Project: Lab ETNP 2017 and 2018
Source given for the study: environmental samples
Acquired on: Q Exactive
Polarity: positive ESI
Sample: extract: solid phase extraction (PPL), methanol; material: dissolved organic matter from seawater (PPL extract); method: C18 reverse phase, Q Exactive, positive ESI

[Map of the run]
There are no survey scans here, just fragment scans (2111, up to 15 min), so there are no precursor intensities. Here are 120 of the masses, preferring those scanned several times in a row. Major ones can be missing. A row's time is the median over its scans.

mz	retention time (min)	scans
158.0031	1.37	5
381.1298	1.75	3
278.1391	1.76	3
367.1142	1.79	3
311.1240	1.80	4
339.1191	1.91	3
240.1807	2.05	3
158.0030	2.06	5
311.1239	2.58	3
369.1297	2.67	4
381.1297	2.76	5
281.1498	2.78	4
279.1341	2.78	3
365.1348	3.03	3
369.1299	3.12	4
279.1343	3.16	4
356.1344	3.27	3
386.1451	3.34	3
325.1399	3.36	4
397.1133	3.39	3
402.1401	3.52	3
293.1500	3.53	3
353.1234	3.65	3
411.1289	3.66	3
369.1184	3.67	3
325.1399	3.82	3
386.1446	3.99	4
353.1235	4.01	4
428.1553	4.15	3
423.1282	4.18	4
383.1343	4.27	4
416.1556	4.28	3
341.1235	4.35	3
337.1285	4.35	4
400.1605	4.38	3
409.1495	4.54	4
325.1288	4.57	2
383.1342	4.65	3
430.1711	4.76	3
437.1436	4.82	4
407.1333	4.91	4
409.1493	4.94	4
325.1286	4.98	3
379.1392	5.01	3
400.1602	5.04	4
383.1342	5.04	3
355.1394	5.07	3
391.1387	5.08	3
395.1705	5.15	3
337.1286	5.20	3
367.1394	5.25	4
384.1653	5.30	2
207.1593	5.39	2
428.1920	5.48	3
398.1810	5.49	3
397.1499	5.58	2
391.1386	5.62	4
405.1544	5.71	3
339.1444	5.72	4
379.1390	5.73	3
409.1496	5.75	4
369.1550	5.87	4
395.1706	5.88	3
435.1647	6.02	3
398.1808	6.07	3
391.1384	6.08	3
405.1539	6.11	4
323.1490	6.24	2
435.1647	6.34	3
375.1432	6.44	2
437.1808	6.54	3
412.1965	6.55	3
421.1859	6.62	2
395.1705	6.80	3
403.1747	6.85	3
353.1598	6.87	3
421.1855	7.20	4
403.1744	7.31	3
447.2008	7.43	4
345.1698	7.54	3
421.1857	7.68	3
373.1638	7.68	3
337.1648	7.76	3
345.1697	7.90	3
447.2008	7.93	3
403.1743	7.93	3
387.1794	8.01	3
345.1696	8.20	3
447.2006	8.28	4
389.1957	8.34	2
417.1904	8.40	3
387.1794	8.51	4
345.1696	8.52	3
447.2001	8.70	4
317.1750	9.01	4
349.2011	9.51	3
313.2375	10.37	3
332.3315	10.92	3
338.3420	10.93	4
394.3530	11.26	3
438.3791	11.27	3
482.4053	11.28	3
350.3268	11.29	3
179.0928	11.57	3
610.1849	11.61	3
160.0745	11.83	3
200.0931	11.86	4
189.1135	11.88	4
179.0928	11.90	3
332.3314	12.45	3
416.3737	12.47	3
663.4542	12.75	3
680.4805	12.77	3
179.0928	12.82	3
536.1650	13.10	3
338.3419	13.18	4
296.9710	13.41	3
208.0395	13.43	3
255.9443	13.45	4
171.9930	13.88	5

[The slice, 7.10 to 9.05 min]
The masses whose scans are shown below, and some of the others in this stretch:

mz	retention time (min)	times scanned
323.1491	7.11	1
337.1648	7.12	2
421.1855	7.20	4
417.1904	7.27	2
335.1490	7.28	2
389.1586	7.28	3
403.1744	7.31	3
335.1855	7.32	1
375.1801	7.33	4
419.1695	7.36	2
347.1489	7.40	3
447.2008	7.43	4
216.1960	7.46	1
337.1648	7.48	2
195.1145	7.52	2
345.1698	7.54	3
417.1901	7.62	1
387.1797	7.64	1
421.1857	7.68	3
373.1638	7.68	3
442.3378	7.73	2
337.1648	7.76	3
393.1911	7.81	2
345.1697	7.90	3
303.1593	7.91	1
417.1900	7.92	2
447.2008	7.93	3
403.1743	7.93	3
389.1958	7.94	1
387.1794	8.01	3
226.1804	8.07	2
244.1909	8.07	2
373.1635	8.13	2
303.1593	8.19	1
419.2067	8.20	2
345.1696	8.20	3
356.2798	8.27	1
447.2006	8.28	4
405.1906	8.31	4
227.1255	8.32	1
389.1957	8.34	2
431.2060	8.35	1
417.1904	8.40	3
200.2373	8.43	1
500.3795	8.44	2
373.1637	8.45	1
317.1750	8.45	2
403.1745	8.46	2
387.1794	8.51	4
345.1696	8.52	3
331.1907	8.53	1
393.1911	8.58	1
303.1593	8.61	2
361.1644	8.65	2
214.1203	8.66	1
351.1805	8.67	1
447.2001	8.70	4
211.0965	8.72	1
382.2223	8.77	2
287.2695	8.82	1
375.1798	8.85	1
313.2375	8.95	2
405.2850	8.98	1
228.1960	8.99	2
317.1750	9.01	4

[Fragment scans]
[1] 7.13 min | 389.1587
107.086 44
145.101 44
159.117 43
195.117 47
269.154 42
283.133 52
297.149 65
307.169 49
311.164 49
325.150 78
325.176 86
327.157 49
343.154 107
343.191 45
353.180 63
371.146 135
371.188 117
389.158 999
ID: Tentative composition C19H26NaO7+. Estimated probability 0.74.
Peak assignments: 107.086: C8H11+; 145.101: C11H13+; 159.117: C12H15+; 195.117: C15H15+; 269.154: C18H21O2+; 283.133: C18H19O3+; 297.149: C19H21O3+; 327.157: C18H24NaO4+ (loss of CH2O3); 371.146: C19H24NaO6+ (loss of H2O); 389.158: C19H26NaO7+ (precursor)

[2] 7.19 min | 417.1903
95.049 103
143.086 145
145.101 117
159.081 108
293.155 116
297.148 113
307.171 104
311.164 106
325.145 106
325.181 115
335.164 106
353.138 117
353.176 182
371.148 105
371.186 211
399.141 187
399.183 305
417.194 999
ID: Tentative composition C23H29O7+. Estimated probability 0.77.
Peak assignments: 95.049: C6H7O+; 143.086: C11H11+; 145.101: C11H13+; 159.081: C11H11O+; 293.155: C20H21O2+; 297.148: C19H21O3+; 307.171: C21H23O2+; 311.164: C20H23O3+; 325.145: C20H21O4+ (loss of C3H8O3); 325.181: C21H25O3+ (loss of C2H4O4); 335.164: C22H23O3+; 353.138: C21H21O5+; 353.176: C22H25O4+ (loss of CH2O2 + H2O); 371.148: C21H23O6+ (loss of C2H6O); 371.186: C22H27O5+ (loss of CH2O2); 417.194: C23H29O7+ (precursor)

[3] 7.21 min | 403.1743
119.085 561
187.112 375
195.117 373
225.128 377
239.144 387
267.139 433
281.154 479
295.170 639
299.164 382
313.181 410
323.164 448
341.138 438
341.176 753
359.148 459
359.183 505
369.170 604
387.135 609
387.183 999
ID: C20H28NaO7+; most likely C20H28O7 as [M+Na]+. No structure assigned. Another ion of the same compound would help confirm this. Estimated probability 0.80.
Peak assignments: 119.085: C9H11+; 187.112: C13H15O+; 195.117: C15H15+; 225.128: C16H17O+; 239.144: C17H19O+; 267.139: C18H19O2+; 281.154: C19H21O2+; 299.164: C19H23O3+; 359.148: C18H24NaO6+ (loss of C2H4O); 359.183: C19H28NaO5+ (loss of CO2)

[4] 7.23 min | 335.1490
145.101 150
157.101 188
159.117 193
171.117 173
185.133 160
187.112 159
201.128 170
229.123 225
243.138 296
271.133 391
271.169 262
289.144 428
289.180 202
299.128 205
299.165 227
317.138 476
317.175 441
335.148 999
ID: C18H23O6+; most likely C18H22O6 as [M+H]+. No structure assigned. Estimated probability 0.74.
Peak assignments: 145.101: C11H13+; 157.101: C12H13+; 159.117: C12H15+; 171.117: C13H15+; 185.133: C14H17+; 187.112: C13H15O+; 201.128: C14H17O+; 229.123: C15H17O2+; 243.138: C16H19O2+ (loss of C2H4O4); 271.133: C17H19O3+ (loss of CH2O2 + H2O); 289.144: C17H21O4+ (loss of CH2O2); 299.128: C18H19O4+ (loss of 2 H2O); 317.138: C18H21O5+ (loss of H2O); 335.148: C18H23O6+ (precursor)

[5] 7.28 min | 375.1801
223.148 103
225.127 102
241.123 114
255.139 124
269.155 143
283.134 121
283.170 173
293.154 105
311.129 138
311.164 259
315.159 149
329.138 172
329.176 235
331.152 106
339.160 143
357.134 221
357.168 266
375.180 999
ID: Ion formula C21H27O6+; adduct and structure open. Estimated probability 1.00.
Peak assignments: 223.148: C17H19+; 225.127: C16H17O+; 241.123: C16H17O2+; 255.139: C17H19O2+; 283.134: C18H19O3+ (loss of C3H8O3); 283.170: C19H23O2+ (loss of C2H4O4); 293.154: C20H21O2+; 311.129: C19H19O4+; 311.164: C20H23O3+ (loss of CH2O2 + H2O); 315.159: C19H23O4+ (loss of C2H4O2); 329.138: C19H21O5+ (loss of C2H6O); 329.176: C20H25O4+ (loss of CH2O2); 339.160: C21H23O4+ (loss of 2 H2O); 375.180: C21H27O6+ (precursor)

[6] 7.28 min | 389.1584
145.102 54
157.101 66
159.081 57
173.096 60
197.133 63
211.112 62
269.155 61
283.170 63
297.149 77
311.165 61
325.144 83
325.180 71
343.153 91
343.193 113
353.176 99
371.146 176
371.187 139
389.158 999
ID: Tentative composition C19H26NaO7+. Estimated probability 0.74.
Peak assignments: 145.102: C11H13+; 157.101: C12H13+; 159.081: C11H11O+; 173.096: C12H13O+; 197.133: C15H17+; 211.112: C15H15O+; 269.155: C18H21O2+; 297.149: C19H21O3+; 343.153: C18H24NaO5+ (loss of CH2O2); 371.146: C19H24NaO6+ (loss of H2O); 389.158: C19H26NaO7+ (precursor)

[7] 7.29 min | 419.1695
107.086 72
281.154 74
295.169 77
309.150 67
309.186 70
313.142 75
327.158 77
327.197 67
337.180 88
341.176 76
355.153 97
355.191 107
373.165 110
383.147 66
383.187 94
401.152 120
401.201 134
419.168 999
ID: Ion formula C22H27O8+; adduct and structure open. A better scan would help confirm this. Estimated probability 0.91.
Peak assignments: 107.086: C8H11+; 281.154: C19H21O2+; 295.169: C20H23O2+; 309.150: C20H21O3+; 341.176: C21H25O4+ (loss of CH2O4); 355.153: C21H23O5+ (loss of CH2O2 + H2O); 373.165: C21H25O6+ (loss of CH2O2); 419.168: C22H27O8+ (precursor)

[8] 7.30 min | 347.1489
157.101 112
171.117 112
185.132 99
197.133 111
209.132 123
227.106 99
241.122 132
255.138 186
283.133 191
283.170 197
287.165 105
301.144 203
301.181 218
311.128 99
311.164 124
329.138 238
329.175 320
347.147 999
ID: C19H23O6+; most likely C19H22O6 as [M+H]+. No structure assigned. Estimated probability 0.77.
Peak assignments: 157.101: C12H13+; 171.117: C13H15+; 185.132: C14H17+; 197.133: C15H17+; 209.132: C16H17+; 227.106: C15H15O2+; 241.122: C16H17O2+; 255.138: C17H19O2+ (loss of C2H4O4); 283.133: C18H19O3+ (loss of CH2O2 + H2O); 301.144: C18H21O4+ (loss of CH2O2); 311.128: C19H19O4+ (loss of 2 H2O); 329.138: C19H21O5+ (loss of H2O); 347.147: C19H23O6+ (precursor)
Candidates for C19H22O6 [M+H]+, with the chance of each: Gibberellic acid, C=C1CC23CC1(O)CCC2C12C=CC(O)C(C)(C(=O)O1)C2C3C(=O)O (8%); Ponalactone A, CC(C)C1OC(=O)C=C2C1=CC1OC(=O)C3(C)C(O)C4OC4C2(C)C13 (6%); not listed (86%)

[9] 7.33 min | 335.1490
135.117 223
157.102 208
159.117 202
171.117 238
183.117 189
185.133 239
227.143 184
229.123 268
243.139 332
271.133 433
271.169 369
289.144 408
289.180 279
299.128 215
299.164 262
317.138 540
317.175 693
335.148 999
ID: C18H23O6+; most likely C18H22O6 as [M+H]+. No structure assigned. Estimated probability 0.73.
Peak assignments: 135.117: C10H15+; 157.102: C12H13+; 159.117: C12H15+; 171.117: C13H15+; 183.117: C14H15+; 185.133: C14H17+; 227.143: C16H19O+; 229.123: C15H17O2+; 243.139: C16H19O2+ (loss of C2H4O4); 271.133: C17H19O3+ (loss of CH2O2 + H2O); 289.144: C17H21O4+ (loss of CH2O2); 299.128: C18H19O4+ (loss of 2 H2O); 317.138: C18H21O5+ (loss of H2O); 335.148: C18H23O6+ (precursor)

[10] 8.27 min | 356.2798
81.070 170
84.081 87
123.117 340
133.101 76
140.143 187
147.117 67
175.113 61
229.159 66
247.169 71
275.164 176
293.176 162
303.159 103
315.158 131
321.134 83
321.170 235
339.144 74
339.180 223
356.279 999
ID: C20H38NO4+; most likely C20H37NO4 as [M+H]+. No structure assigned.

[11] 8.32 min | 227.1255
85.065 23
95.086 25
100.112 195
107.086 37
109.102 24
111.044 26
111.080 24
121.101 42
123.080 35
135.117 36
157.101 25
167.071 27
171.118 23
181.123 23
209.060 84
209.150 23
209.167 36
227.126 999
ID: Tentative composition C10H20NaO4+. The call may need more than this one scan.

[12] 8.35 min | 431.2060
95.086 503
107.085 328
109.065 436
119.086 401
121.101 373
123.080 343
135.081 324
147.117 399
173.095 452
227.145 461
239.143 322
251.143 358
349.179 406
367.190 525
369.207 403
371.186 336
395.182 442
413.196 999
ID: Losses from the precursor: H2O to 413.196, C2H4O2 to 371.186, CH2O2 + H2O to 367.190, C6H12O6 to 251.143. Low-mass fragments fit 147.117 C11H15+, 123.080 C8H11O+, 121.101 C9H13+, 119.086 C9H11+, 109.065 C7H9O+, 107.085 C8H11+, 95.086 C7H11+. No confident formula. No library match.

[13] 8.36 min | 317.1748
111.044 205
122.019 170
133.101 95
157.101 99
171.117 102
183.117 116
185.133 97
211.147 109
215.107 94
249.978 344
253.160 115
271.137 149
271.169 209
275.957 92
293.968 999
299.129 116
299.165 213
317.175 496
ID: Ion formula C19H25O4+; adduct and structure open.

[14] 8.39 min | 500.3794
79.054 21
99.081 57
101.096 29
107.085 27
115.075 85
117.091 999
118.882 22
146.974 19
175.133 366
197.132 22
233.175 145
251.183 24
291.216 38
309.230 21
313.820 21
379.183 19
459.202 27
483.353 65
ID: Likely PPG (8), CC(O)COC(C)COC(C)COC(C)COC(C)COC(C)COC(C)COC(C)CO (C24H50O9, [M+NH4]+). Estimated probability 0.77.
Peak assignments: 99.081: C6H11O+; 115.075: C6H11O2+; 117.091: C6H13O2+; 175.133: C9H19O3+; 233.175: C12H25O4+; 483.353: C24H51O9+ (loss of NH3)
Candidates for C24H50O9 [M+NH4]+, with the chance of each: PPG (8), CC(O)COC(C)COC(C)COC(C)COC(C)COC(C)COC(C)COC(C)CO (77%); OCCCOCCCOCCCOCCCOCCCOCCCOCCCOCCCO (5%); CC(O)COC(C)COC(C)COC(C)COCC(C)OCC(C)OCC(C)OCC(C)O (4%); not listed (14%)

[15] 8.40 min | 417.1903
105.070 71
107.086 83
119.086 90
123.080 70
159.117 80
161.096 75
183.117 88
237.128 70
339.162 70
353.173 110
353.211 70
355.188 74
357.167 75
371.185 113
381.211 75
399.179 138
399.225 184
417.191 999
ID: Tentative composition C23H29O7+. Estimated probability 0.69.
Peak assignments: 105.070: C8H9+; 107.086: C8H11+; 119.086: C9H11+; 123.080: C8H11O+; 159.117: C12H15+; 161.096: C11H13O+; 183.117: C14H15+; 237.128: C17H17O+; 371.185: C22H27O5+ (loss of CH2O2); 417.191: C23H29O7+ (precursor)

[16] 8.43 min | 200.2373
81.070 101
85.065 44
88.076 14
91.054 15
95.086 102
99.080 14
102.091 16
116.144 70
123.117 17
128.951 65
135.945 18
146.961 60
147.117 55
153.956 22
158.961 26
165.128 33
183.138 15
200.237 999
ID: Tentative composition C13H30N+.

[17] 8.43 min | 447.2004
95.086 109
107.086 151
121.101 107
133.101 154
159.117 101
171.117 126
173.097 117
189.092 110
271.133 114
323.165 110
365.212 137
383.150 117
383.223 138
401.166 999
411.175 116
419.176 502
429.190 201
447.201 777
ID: Ion formula C24H31O8+; adduct and structure open. A better scan would help confirm this.

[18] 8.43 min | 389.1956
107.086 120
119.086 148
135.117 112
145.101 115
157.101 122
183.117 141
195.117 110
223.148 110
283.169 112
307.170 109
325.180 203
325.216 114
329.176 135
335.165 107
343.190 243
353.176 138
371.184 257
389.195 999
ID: Ion formula C22H29O6+; adduct and structure open. Estimated probability 0.98.
Peak assignments: 107.086: C8H11+; 119.086: C9H11+; 135.117: C10H15+; 145.101: C11H13+; 157.101: C12H13+; 183.117: C14H15+; 195.117: C15H15+; 223.148: C17H19+; 283.169: C19H23O2+; 307.170: C21H23O2+; 325.180: C21H25O3+ (loss of CH2O2 + H2O); 335.165: C22H23O3+ (loss of 3 H2O); 343.190: C21H27O4+ (loss of CH2O2); 353.176: C22H25O4+ (loss of 2 H2O); 389.195: C22H29O6+ (precursor)

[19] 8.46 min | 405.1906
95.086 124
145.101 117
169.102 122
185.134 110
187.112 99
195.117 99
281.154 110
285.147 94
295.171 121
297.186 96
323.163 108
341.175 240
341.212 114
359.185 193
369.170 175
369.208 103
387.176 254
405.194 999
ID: Ion formula C22H29O7+; adduct and structure open. Estimated probability 0.93.
Peak assignments: 95.086: C7H11+; 145.101: C11H13+; 169.102: C13H13+; 187.112: C13H15O+; 195.117: C15H15+; 281.154: C19H21O2+; 297.186: C20H25O2+; 341.175: C21H25O4+ (loss of CH2O2 + H2O); 359.185: C21H27O5+ (loss of CH2O2); 369.170: C22H25O5+ (loss of 2 H2O); 405.194: C22H29O7+ (precursor)

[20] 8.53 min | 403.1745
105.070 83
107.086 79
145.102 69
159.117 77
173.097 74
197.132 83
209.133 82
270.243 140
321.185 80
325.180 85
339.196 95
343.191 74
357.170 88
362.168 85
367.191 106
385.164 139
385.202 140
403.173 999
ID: C20H28NaO7+; most likely C20H28O7 as [M+Na]+. No structure assigned. A better scan would help confirm this. Estimated probability 0.87.
Peak assignments: 105.070: C8H9+; 107.086: C8H11+; 145.102: C11H13+; 159.117: C12H15+; 173.097: C12H13O+; 197.132: C15H17+; 209.133: C16H17+; 403.173: C20H28NaO7+ (precursor)

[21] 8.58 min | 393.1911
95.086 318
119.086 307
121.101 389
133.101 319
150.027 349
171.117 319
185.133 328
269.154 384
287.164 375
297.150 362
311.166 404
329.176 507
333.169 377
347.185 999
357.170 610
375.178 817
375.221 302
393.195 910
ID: C21H29O7+; most likely C21H28O7 as [M+H]+. No structure assigned. Estimated probability 0.82.
Peak assignments: 95.086: C7H11+; 119.086: C9H11+; 121.101: C9H13+; 133.101: C10H13+; 171.117: C13H15+; 185.133: C14H17+; 269.154: C18H21O2+; 287.164: C18H23O3+; 329.176: C20H25O4+ (loss of CH2O2 + H2O); 333.169: C19H25O5+ (loss of C2H4O2); 347.185: C20H27O5+ (loss of CH2O2); 357.170: C21H25O5+ (loss of 2 H2O); 393.195: C21H29O7+ (precursor)

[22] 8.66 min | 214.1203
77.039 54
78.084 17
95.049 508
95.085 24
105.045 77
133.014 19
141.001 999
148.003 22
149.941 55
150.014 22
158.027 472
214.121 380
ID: Ion formula C12H17NNaO+; adduct and structure open. Another ion of the same compound would help confirm this. Much of the strong signal is not assigned to this ion.

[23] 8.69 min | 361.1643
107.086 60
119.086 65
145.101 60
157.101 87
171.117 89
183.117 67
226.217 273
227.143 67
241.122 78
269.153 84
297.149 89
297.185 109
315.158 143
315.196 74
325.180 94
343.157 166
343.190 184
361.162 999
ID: Losses from the precursor: CH2O2 to 315.158, CH2O2 + H2O to 297.149. Low-mass fragments fit 171.117 C13H15+, 157.101 C12H13+, 145.101 C11H13+, 119.086 C9H11+, 107.086 C8H11+. No confident formula. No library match.

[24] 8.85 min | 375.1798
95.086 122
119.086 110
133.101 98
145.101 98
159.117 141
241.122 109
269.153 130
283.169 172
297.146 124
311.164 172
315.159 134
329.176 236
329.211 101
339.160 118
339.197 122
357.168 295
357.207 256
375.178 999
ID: Losses from the precursor: C2H4O2 to 315.159, CH2O2 + H2O to 311.164. Low-mass fragments fit 159.117 C12H15+, 145.101 C11H13+, 133.101 C10H13+, 119.086 C9H11+, 95.086 C7H11+. No confident formula. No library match.

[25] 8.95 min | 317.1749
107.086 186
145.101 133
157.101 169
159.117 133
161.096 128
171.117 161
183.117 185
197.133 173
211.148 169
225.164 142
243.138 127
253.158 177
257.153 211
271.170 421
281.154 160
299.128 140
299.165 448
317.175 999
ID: C19H25O4+; most likely C19H24O4 as [M+H]+. No structure assigned. Estimated probability 0.73.
Peak assignments: 107.086: C8H11+; 145.101: C11H13+; 157.101: C12H13+; 159.117: C12H15+; 161.096: C11H13O+; 171.117: C13H15+; 183.117: C14H15+; 197.133: C15H17+; 211.148: C16H19+; 225.164: C17H21+ (loss of C2H4O4); 243.138: C16H19O2+ (loss of C3H6O2); 253.158: C18H21O+ (loss of CH2O2 + H2O); 271.170: C18H23O2+ (loss of CH2O2); 281.154: C19H21O2+ (loss of 2 H2O); 299.165: C19H23O3+ (loss of H2O); 317.175: C19H25O4+ (precursor)

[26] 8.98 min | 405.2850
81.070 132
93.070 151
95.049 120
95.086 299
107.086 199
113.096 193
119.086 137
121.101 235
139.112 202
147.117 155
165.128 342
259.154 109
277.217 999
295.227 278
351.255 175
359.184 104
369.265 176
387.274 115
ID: Tentatively the lipid MG 18:1;O3 (C21H40O7, [M+H]+). Estimated probability 0.52.
Peak assignments: 81.070: C6H9+; 93.070: C7H9+; 95.049: C6H7O+; 95.086: C7H11+; 107.086: C8H11+; 113.096: C7H13O+; 119.086: C9H11+; 121.101: C9H13+; 139.112: C9H15O+; 147.117: C11H15+; 165.128: C11H17O+; 259.154: C13H23O5+; 277.217: C18H29O2+; 295.227: C18H31O3+; 369.265: C21H37O5+ (loss of 2 H2O); 387.274: C21H39O6+ (loss of H2O)

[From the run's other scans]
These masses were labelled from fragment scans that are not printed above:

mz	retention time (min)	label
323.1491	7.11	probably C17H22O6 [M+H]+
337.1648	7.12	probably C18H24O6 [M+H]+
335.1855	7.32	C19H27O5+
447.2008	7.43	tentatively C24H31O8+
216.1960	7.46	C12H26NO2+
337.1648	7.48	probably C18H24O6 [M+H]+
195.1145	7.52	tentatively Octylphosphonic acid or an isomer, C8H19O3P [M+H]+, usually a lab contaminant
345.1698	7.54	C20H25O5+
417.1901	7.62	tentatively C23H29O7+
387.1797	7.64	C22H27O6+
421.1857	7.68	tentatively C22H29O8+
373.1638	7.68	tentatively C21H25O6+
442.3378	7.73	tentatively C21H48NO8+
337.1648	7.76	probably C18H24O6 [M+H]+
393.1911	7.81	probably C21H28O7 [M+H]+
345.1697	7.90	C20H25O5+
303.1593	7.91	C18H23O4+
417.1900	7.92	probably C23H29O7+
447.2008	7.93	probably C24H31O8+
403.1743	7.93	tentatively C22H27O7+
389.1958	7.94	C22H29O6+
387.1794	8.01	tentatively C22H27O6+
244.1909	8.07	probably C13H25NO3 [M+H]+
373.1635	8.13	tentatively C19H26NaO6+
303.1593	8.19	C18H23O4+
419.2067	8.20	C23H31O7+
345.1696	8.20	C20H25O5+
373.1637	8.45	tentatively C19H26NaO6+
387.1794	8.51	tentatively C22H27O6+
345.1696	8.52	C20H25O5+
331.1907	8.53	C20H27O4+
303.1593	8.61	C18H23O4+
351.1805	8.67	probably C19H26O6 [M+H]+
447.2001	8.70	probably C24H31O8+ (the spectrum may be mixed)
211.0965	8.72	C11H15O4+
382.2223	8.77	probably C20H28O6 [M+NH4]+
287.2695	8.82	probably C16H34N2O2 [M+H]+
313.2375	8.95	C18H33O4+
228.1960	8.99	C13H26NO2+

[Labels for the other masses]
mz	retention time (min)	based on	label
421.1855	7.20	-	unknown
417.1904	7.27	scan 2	tentatively C23H29O7+
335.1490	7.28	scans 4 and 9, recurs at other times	probably C18H22O6 [M+H]+ (perhaps background, or a peak's tail)
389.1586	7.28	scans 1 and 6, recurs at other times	tentatively C19H26NaO7+ (perhaps background, or a peak's tail)
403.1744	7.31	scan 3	probably C20H28O7 [M+Na]+
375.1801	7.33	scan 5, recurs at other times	C21H27O6+ (perhaps background, or a peak's tail)
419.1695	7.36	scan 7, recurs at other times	probably C22H27O8+ (perhaps background, or a peak's tail)
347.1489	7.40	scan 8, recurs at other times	probably C19H22O6 [M+H]+ (perhaps background, or a peak's tail)
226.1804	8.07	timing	probably [M+H-H2O]+ of the molecule that gives 244.1909 (C13H25NO3)
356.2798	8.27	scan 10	probably C20H37NO4 [M+H]+
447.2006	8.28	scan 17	probably C24H31O8+
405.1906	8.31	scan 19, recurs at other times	C22H29O7+ (perhaps background, or a peak's tail)
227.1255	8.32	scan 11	tentatively C10H20NaO4+
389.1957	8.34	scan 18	C22H29O6+
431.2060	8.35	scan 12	unknown
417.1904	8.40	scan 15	tentatively C23H29O7+
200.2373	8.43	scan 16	tentatively C13H30N+
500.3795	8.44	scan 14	likely PPG (8), C24H50O9 [M+NH4]+, usually a lab contaminant
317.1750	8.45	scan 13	probably C19H25O4+
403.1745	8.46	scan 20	probably C20H28O7 [M+Na]+
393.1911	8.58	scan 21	probably C21H28O7 [M+H]+
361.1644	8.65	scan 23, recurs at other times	unknown (perhaps background, or a peak's tail)
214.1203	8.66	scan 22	probably C12H17NNaO+ (the spectrum may be mixed)
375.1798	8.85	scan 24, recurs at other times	unknown (perhaps background, or a peak's tail)
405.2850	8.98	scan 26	tentatively MG 18:1;O3, C21H40O7 [M+H]+
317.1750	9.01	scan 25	probably C19H24O4 [M+H]+

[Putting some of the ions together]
- At 8.07 min, 2 masses probably come from one molecule, C13H25NO3: 244.1909 [M+H]+ and 226.1804 [M+H-H2O]+.